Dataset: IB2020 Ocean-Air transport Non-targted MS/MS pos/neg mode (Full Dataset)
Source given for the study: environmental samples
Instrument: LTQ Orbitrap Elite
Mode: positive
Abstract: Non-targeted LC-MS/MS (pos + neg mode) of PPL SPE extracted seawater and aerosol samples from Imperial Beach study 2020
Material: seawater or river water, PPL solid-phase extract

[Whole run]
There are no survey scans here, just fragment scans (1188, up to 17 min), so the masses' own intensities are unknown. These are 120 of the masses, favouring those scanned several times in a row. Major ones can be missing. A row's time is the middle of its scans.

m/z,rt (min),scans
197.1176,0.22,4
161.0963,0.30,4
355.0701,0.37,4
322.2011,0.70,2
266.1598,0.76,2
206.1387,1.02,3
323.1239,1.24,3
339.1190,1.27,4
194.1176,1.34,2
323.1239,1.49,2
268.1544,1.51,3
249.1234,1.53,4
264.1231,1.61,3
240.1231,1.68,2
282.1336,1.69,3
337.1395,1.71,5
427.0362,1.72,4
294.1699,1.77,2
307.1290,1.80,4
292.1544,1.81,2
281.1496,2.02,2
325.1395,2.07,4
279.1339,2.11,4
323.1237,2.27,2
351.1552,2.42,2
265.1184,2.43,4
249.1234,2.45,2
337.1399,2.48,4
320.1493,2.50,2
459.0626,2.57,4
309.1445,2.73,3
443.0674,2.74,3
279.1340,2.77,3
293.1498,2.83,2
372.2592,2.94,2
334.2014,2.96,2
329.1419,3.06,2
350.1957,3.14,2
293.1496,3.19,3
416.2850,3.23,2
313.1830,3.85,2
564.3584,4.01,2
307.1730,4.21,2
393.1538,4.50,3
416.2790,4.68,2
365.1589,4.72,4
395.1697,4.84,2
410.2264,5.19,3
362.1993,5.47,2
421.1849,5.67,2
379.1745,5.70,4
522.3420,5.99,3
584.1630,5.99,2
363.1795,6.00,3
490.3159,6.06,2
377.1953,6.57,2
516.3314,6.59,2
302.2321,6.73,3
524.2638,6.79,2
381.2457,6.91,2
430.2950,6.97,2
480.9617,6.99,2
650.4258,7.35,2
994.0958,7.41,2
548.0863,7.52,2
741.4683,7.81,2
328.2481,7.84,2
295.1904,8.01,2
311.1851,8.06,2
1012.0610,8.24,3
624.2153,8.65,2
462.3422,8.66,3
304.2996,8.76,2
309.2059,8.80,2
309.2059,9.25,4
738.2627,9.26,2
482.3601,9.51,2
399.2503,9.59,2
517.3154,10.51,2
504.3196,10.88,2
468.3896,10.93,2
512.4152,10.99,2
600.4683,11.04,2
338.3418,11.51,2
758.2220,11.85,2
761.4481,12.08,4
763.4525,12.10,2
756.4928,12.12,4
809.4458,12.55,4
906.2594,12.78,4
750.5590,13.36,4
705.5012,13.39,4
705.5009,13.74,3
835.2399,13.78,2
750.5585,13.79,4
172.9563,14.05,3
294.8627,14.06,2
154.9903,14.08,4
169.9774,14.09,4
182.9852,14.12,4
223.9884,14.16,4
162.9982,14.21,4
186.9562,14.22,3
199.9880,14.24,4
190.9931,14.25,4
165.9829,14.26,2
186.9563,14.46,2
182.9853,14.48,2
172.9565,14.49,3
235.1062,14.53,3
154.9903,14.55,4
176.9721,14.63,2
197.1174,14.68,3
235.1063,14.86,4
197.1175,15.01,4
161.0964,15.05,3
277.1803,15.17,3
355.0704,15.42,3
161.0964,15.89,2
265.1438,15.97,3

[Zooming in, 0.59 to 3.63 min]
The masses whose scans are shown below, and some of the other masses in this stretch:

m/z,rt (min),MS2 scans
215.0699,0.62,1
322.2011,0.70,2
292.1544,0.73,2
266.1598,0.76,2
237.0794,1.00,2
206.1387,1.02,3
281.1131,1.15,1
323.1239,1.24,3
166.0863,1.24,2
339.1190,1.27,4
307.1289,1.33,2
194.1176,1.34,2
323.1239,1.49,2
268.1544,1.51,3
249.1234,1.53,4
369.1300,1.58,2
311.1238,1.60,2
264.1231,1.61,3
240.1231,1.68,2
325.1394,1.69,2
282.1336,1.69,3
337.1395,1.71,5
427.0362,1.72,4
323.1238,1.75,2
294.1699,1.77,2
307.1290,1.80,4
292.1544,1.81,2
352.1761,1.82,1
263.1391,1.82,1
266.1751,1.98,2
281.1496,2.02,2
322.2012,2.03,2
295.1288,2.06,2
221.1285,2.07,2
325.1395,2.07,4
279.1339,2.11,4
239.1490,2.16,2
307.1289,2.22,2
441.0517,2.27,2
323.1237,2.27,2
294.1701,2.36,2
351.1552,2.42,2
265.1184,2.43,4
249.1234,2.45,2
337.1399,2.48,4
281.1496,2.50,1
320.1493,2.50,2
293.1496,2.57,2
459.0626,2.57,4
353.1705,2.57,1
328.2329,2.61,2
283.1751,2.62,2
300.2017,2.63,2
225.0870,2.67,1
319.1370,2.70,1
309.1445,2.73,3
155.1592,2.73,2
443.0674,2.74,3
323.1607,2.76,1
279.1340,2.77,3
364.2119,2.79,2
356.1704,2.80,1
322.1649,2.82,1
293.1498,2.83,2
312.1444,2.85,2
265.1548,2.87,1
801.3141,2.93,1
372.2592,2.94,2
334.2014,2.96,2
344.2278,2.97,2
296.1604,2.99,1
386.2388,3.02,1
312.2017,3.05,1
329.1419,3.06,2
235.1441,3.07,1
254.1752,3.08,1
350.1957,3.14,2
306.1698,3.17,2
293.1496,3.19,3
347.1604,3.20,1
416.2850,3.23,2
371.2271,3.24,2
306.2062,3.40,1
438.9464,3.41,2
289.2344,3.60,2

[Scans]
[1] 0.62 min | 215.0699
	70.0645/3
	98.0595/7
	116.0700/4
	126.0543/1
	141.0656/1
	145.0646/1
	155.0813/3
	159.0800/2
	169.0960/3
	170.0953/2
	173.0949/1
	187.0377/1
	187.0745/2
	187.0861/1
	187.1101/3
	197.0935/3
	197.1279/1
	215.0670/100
Losses from the precursor: CO to 187.0745, C2H4 to 187.0377. By mass alone: 98.0595 C5H8NO+, 70.0645 C4H8N+. Often a marker: 70.0645 (proline immonium); isomers are possible.

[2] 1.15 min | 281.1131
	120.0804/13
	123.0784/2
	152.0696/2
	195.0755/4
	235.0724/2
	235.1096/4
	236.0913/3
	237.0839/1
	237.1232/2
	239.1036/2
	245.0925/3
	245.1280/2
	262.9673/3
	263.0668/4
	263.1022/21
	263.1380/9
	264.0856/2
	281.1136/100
Tentative composition C13H17N2O5+. This spectrum alone may not be enough to confirm it.
Peaks:
- 281.1136: C13H17N2O5+ precursor
- 264.0856: C13H14NO5+ (NH3 lost)
- 263.1022: C13H15N2O4+ (H2O lost)
- 237.1232: C12H17N2O3+ (CO2 lost)
- 236.0913: C12H14NO4+ (CH3NO lost)
- 195.0755: C9H11N2O3+ (C4H6O2 lost)
- 152.0696: C8H10NO2+ (C5H7NO3 lost)
- 120.0804: C8H10N+ (C5H7NO5 lost)

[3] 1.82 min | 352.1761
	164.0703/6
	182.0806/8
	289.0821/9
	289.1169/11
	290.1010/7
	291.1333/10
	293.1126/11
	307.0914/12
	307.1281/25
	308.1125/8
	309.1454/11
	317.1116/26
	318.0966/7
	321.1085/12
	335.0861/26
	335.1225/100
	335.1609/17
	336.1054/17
Reads as metal adduct ion.

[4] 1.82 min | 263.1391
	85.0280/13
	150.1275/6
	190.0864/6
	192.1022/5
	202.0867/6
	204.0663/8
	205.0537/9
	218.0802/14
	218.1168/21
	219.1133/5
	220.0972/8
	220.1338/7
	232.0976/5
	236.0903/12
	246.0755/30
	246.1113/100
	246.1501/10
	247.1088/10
Tentative composition C14H19N2O3+. This spectrum alone may not be enough to confirm it.
Peaks:
- 246.1113: C14H16NO3+ (NH3 lost)
- 218.1168: C13H16NO2+ (CH3NO lost)
- 218.0802: C12H12NO3+ (C2H7N lost)
- 192.1022: C11H14NO2+ (C3H5NO lost)
- 190.0864: C11H12NO2+ (C3H7NO lost)
- 150.1275: C10H16N+ (C4H3NO3 lost)
- 85.0280: C4H5O2+ (C10H14N2O lost)

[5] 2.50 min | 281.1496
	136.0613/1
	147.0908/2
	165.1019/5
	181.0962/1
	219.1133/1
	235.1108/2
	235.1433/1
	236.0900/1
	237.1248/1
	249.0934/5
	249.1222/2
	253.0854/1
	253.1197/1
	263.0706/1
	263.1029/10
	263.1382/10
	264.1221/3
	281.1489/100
Tentative composition C14H21N2O4+.
Peaks:
- 281.1489: C14H21N2O4+ precursor
- 264.1221: C14H18NO4+ (NH3 lost)
- 263.1382: C14H19N2O3+ (H2O lost)
- 249.1222: C13H17N2O3+ (CH4O lost)
- 236.0900: C12H14NO4+ (C2H7N lost)
- 235.1433: C13H19N2O2+ (CH2O2 lost)
- 181.0962: C9H13N2O2+ (C5H8O2 lost)
- 165.1019: C9H13N2O+ (C5H8O3 lost)
- 147.0908: C9H11N2+ (C5H10O4 lost)

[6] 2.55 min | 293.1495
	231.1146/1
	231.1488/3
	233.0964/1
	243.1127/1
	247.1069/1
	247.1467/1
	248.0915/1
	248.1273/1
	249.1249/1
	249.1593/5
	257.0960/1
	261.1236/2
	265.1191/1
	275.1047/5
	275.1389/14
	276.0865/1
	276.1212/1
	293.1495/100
[M+H]+ of C15H20N2O4; best candidate, uncertain: Epiderstatin, CC1CC(C)C(O)=NC1=CC(=O)CC1CC(=O)N=C(O)C1.
Chance of each structure for C15H20N2O4 [M+H]+:
- Epiderstatin, CC1CC(C)C(O)=NC1=CC(=O)CC1CC(=O)N=C(O)C1 0.55
- CC1(C)CC(=N)C(=C(O)CC2CC(=O)NC(=O)C2)C(=O)C1 0.03
- something else 0.42
Peaks:
- 293.1495: C15H21N2O4+ precursor
- 276.1212: C15H18NO4+ (NH3 lost)
- 275.1389: C15H19N2O3+ (H2O lost)
- 249.1593: C14H21N2O2+ (CO2 lost)
- 248.1273: C14H18NO3+ (CH3NO lost)
- 248.0915: C13H14NO4+ (C2H7N lost)
- 247.1069: C13H15N2O3+ (C2H6O lost)
- 243.1127: C14H15N2O2+
- 231.1488: C14H19N2O+ (CH2O3 lost)

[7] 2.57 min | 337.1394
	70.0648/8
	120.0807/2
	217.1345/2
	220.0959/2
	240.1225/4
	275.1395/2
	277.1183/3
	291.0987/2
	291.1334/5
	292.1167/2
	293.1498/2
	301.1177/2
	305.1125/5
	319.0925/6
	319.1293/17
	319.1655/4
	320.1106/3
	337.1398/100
Tentative composition C16H21N2O6+.

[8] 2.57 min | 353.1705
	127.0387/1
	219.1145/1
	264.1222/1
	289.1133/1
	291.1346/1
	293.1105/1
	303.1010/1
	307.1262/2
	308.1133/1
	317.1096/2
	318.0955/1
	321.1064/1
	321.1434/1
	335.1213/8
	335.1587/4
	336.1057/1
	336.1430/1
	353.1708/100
Tentative composition C17H25N2O6+. Another ion of the same compound would help confirm this.

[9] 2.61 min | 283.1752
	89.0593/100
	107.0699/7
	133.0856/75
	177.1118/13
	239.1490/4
[M+H]+, C12H26O7, C(COCCOCCOCCO)OCCOCCO, Hexaethylene glycol [level 2].
Peaks:
- 239.1490: C10H23O6+ (C2H4O lost)
- 177.1118: C8H17O4+ (C4H10O3 lost)
- 133.0856: C6H13O3+ (C6H14O4 lost)
- 89.0593: C4H9O2+ (C8H18O5 lost)

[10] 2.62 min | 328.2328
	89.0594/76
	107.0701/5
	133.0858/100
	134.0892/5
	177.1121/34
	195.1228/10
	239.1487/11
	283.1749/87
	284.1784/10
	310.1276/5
[M+NH4]+ of C14H30O7; best candidate, uncertain: CCOCCOCCOCCOCCOCCOCCO.
Chance of each structure for C14H30O7 [M+NH4]+:
- CCOCCOCCOCCOCCOCCOCCO 0.61
- something else 0.39
Peaks:
- 283.1749: C12H27O7+ (C2H7N lost)
- 239.1487: C10H23O6+ (C4H11NO lost)
- 195.1228: C8H19O5+ (C6H15NO2 lost)
- 177.1121: C8H17O4+
- 133.0858: C6H13O3+
- 107.0701: C4H11O3+
- 89.0594: C4H9O2+

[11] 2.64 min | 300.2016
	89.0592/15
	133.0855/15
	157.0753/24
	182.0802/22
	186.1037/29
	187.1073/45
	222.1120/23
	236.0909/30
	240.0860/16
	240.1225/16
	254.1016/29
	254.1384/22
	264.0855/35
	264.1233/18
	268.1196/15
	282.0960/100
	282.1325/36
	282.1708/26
Appears at about the same time as scan 9, and together they fit one molecule, C12H26O7, as [M+H]+ there and [M+NH4]+ here. The ion is then C12H30NO7+.

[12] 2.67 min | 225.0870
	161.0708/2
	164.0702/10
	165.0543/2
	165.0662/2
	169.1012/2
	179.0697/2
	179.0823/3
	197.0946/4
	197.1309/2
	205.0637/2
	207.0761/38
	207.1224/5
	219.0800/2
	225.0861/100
Tentative composition C10H13N2O4+. Another ion of the same compound would help confirm this.
Peaks:
- 225.0861: C10H13N2O4+ precursor
- 207.0761: C10H11N2O3+ (H2O lost)
- 165.0662: C8H9N2O2+ (C2H4O2 lost)
- 165.0543: C9H9O3+ (CH4N2O lost)
- 164.0702: C9H10NO2+ (CH3NO2 lost)
- 161.0708: C9H9N2O+ (CH2O2 + H2O lost)

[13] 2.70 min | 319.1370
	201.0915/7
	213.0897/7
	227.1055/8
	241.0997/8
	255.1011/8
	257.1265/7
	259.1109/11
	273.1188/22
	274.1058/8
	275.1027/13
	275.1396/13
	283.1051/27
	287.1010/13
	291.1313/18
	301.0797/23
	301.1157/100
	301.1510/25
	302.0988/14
Reads as calcium adduct ion (CaC12H27N2O3S+).

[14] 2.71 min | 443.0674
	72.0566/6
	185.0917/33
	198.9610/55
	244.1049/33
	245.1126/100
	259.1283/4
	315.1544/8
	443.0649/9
Formula candidates: C18H20ClN2O7S+, score 0.17.

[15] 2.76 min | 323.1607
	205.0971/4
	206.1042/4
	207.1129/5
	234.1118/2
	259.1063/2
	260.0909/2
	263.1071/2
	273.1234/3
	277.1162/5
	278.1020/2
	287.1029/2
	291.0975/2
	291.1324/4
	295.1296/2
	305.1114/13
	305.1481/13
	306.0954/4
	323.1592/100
Tentative composition C16H23N2O5+.
Peaks:
- 323.1592: C16H23N2O5+ precursor
- 305.1481: C16H21N2O4+ (H2O lost)
- 291.1324: C15H19N2O4+ (CH4O lost)
- 278.1020: C14H16NO5+ (C2H7N lost)
- 273.1234: C15H17N2O3+
- 260.0909: C14H14NO4+
- 259.1063: C14H15N2O3+
- 234.1118: C13H16NO3+ (C3H7NO2 lost)
- 207.1129: C11H15N2O2+ (C5H8O3 lost)
- 206.1042: C11H14N2O2+•
- 205.0971: C11H13N2O2+ (C5H10O3 lost)

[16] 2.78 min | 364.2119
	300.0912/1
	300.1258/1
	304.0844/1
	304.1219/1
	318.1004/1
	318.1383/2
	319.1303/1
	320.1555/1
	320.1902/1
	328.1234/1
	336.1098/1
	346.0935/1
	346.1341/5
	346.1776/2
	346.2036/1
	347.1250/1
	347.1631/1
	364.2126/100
The ion is C20H30NO5+. A better scan would help confirm this.

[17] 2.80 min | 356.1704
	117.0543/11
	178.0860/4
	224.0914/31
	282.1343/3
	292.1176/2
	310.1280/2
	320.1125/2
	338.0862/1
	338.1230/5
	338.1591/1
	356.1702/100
Ion C17H26NO7+, likely [M+H]+ of C17H25NO7; structure open.
Peaks:
- 356.1702: C17H26NO7+ precursor
- 338.1591: C17H24NO6+ (H2O lost)
- 310.1280: C15H20NO6+ (C2H6O lost)
- 292.1176: C15H18NO5+
- 224.0914: C11H14NO4+ (C6H12O3 lost)
- 178.0860: C10H12NO2+ (C7H14O5 lost)
- 117.0543: C5H9O3+

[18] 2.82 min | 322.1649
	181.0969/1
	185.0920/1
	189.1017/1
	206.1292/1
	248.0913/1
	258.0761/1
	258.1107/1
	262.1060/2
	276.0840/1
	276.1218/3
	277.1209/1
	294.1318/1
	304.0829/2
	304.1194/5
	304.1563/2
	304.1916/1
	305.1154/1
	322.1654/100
Tentative composition C17H24NO5+. Another ion of the same compound would help confirm this.

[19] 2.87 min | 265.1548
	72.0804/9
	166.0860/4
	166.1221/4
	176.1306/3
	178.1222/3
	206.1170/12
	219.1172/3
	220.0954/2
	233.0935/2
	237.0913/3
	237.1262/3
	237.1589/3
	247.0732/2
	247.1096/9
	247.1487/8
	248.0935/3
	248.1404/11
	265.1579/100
Losses from the precursor: CO to 237.1589, C2H7N to 220.0954. By mass alone: 166.1221 C10H16NO+, 166.0860 C9H12NO2+, 72.0804 C4H10N+.

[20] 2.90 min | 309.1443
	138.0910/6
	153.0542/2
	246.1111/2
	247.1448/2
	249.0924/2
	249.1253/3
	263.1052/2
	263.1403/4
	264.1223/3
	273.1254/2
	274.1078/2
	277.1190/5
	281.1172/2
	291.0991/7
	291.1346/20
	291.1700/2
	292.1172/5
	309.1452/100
The ion is C15H21N2O5+. A better scan would help confirm this.

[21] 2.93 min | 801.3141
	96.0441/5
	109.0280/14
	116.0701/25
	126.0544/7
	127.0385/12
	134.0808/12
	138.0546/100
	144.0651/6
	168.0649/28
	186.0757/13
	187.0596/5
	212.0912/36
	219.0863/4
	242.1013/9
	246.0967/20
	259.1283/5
Tentative composition C32H53N2O21+.
Peaks:
- 259.1283: C11H19N2O5+
- 246.0967: C10H16NO6+
- 242.1013: C11H16NO5+
- 219.0863: C9H15O6+
- 212.0912: C10H14NO4+
- 187.0596: C8H11O5+
- 186.0757: C8H12NO4+
- 168.0649: C8H10NO3+
- 144.0651: C6H10NO3+
- 138.0546: C7H8NO2+
- 134.0808: C5H12NO3+
- 127.0385: C6H7O3+
- 126.0544: C6H8NO2+
- 116.0701: C5H10NO2+
- 109.0280: C6H5O2+
- 96.0441: C5H6NO+

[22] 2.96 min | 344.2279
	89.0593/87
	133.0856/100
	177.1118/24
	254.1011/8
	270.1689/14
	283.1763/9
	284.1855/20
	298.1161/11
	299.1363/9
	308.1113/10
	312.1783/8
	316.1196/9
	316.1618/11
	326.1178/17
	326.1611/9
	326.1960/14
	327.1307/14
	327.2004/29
[M+NH4]+ of C14H30O8, probably heptaethylene glycol, OCCOCCOCCOCCOCCOCCOCCO.
Chance of each structure for C14H30O8 [M+NH4]+:
- heptaethylene glycol, OCCOCCOCCOCCOCCOCCOCCO 0.78
- something else 0.22
Peaks:
- 327.2004: C14H31O8+ (NH3 lost)
- 177.1118: C8H17O4+
- 133.0856: C6H13O3+
- 89.0593: C4H9O2+

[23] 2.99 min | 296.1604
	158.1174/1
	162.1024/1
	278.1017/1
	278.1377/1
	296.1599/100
Tentative composition C14H22N3O4+.
Peaks:
- 296.1599: C14H22N3O4+ precursor
- 162.1024: C9H12N3+ (C5H10O4 lost)
- 158.1174: C8H16NO2+ (C6H6N2O2 lost)

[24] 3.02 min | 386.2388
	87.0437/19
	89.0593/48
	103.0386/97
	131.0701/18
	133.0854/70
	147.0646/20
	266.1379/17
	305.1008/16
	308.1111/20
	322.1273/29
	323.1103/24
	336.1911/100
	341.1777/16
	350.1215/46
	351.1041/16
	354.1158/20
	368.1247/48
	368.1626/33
Ion C16H36NO9+, likely [M+NH4]+ of C16H32O9; structure open.

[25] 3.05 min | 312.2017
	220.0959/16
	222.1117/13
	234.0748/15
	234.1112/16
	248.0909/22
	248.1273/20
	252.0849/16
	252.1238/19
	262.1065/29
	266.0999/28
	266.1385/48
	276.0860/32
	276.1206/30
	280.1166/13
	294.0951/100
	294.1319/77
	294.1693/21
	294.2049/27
The ion is C13H30NO7+. A better scan would help confirm this.

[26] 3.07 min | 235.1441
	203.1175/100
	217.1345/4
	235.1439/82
Ion C13H19N2O2+, likely [M+H]+ of C13H18N2O2; structure open.
Peaks:
- 235.1439: C13H19N2O2+ precursor
- 203.1175: C12H15N2O+ (CH4O lost)

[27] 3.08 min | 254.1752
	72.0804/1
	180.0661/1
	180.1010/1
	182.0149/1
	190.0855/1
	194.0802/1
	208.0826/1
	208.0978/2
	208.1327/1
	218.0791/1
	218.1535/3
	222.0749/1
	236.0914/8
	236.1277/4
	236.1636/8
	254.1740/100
Tentative composition C14H24NO3+.

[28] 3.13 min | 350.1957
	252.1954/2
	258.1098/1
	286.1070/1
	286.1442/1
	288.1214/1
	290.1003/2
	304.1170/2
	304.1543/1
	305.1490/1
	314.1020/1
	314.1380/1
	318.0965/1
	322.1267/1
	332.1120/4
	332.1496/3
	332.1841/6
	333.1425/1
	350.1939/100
Losses from the precursor: H2O to 332.1841.

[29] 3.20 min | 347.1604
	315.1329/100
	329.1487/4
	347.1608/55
[M+H]+ of C18H22N2O5; a weak lead is COc1cc(-c2nc3c(n2O)C(=O)CC(C)(C)C3)cc(OC)c1OC or something close to it.
Peaks:
- 347.1608: C18H23N2O5+ precursor
- 329.1487: C18H21N2O4+ (H2O lost)
- 315.1329: C17H19N2O4+ (CH4O lost)

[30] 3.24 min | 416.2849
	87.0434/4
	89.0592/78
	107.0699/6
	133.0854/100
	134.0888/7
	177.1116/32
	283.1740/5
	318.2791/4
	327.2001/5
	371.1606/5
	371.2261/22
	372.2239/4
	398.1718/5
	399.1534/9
Ion C18H42NO9+, likely [M+NH4]+ of C18H38O9; structure open.
Chance of each structure for C18H38O9 [M+NH4]+:
- 3,6,9,12,15,18,21,24-octaoxahexacosan-1-ol, CCOCCOCCOCCOCCOCCOCCOCCOCCO 0.41
- something else 0.59
Peaks:
- 371.2261: C16H35O9+ (C2H7N lost)
- 327.2001: C14H31O8+ (C4H11NO lost)
- 283.1740: C12H27O7+ (C6H15NO2 lost)
- 177.1116: C8H17O4+
- 133.0854: C6H13O3+
- 107.0699: C4H11O3+
- 89.0592: C4H9O2+
- 87.0434: C4H7O2+

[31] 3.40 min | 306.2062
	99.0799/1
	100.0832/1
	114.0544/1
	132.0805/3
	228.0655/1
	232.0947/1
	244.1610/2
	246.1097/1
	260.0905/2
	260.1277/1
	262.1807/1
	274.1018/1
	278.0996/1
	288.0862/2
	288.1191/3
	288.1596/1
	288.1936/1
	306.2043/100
By mass alone: 132.0805 C9H10N+, 114.0544 C5H8NO2+, 99.0799 C6H11O+.

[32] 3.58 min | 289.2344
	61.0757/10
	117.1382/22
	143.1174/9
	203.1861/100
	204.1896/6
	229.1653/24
Ion C12H29N6O2+, likely [M+H]+ of C12H28N6O2; structure open.
Chance of each structure for C12H28N6O2 [M+H]+:
- CN(C)NC(=O)NCCCCCCNC(=O)NN(C)C 0.42
- NCCNC(=O)NCCCCCCNC(=O)NCCN 0.20
- something else 0.38
Peaks:
- 229.1653: C10H21N4O2+ (C2H8N2 lost)
- 203.1861: C9H23N4O+ (C3H6N2O lost)
- 143.1174: C7H15N2O+ (C5H14N4O lost)
- 117.1382: C6H17N2+ (C6H12N4O2 lost)
- 61.0757: C2H9N2+

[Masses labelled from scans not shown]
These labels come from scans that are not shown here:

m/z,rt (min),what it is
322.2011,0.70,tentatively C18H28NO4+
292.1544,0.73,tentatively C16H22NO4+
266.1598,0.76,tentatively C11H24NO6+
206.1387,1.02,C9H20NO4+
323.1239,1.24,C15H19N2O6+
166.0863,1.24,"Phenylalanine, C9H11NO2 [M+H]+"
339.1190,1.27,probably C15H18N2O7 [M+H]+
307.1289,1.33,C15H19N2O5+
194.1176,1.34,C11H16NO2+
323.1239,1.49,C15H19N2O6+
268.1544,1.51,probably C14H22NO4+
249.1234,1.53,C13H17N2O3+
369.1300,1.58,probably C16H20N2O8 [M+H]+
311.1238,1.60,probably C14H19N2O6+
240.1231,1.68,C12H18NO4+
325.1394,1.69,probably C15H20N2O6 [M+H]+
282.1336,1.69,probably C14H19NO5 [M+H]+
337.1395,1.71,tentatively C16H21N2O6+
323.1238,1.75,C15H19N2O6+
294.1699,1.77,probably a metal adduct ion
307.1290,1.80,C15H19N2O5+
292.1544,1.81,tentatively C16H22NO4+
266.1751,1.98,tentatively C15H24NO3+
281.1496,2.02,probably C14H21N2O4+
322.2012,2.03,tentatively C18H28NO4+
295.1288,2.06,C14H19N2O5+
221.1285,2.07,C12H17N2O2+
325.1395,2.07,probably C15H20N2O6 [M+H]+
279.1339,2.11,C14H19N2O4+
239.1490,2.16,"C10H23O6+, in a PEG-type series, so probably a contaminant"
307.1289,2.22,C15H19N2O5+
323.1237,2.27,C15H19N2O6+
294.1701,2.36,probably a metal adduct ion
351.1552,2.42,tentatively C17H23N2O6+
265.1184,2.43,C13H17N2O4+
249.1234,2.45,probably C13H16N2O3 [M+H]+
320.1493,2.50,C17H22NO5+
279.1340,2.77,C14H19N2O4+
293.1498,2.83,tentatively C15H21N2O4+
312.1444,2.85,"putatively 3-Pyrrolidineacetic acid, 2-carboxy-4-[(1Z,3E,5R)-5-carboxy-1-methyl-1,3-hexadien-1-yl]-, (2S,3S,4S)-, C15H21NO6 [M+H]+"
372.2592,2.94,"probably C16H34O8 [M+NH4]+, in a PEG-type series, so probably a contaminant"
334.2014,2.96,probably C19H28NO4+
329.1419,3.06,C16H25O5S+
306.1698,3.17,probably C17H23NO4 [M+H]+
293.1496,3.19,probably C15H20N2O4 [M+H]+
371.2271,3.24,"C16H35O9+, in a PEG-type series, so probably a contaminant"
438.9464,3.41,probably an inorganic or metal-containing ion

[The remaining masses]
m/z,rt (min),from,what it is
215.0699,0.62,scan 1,unlabelled
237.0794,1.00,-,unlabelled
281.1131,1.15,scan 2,tentatively C13H17N2O5+
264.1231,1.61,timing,probably [M+H-H2O]+ of the molecule that gives 282.1336 (C14H19NO5)
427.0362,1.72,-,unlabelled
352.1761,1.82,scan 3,probably a metal adduct ion
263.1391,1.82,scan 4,tentatively C14H19N2O3+
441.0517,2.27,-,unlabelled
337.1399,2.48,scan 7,tentatively C16H21N2O6+
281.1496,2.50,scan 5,tentatively C14H21N2O4+
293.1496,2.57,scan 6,"tentatively Epiderstatin, C15H20N2O4 [M+H]+"
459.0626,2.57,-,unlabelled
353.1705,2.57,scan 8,tentatively C17H25N2O6+
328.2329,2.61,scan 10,"tentatively CCOCCOCCOCCOCCOCCOCCO, C14H30O7 [M+NH4]+, usually a lab contaminant"
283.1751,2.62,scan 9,"putatively Hexaethylene glycol, C12H26O7 [M+H]+, usually a lab contaminant"
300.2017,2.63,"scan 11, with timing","probably [M+NH4]+ of the molecule that gives 283.1751 (putatively Hexaethylene glycol), usually a lab contaminant"
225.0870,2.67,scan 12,tentatively C10H13N2O4+
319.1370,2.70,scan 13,probably a calcium adduct ion
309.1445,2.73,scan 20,probably C15H21N2O5+
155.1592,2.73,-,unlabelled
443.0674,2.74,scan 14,unlabelled
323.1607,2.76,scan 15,tentatively C16H23N2O5+
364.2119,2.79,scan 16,probably C20H30NO5+
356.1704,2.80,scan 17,probably C17H25NO7 [M+H]+
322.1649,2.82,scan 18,tentatively C17H24NO5+
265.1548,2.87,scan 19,unlabelled
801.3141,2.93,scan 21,tentatively C32H53N2O21+
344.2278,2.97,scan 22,"likely heptaethylene glycol, C14H30O8 [M+NH4]+, usually a lab contaminant"
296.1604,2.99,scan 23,tentatively C14H22N3O4+
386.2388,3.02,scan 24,probably C16H32O9 [M+NH4]+
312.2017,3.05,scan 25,probably C13H30NO7+
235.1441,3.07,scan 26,probably C13H18N2O2 [M+H]+
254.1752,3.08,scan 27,tentatively C14H24NO3+
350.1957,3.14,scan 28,unlabelled
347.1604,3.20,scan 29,"tentatively COc1cc(-c2nc3c(n2O)C(=O)CC(C)(C)C3)cc(OC)c1OC or an isomer, C18H22N2O5 [M+H]+"
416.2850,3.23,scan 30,"probably C18H38O9 [M+NH4]+, in a PEG-type series, so probably a contaminant"
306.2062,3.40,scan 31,unlabelled
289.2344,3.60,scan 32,probably C12H28N6O2 [M+H]+

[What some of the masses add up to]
- At 1.69 min, 2 masses probably come from one molecule, C14H19NO5: 282.1336 [M+H]+ and 264.1231 [M+H-H2O]+.
- At 2.62 min, 2 masses probably come from one molecule, putatively Hexaethylene glycol (C12H26O7), usually a lab contaminant: 283.1751 [M+H]+ and 300.2017 [M+NH4]+.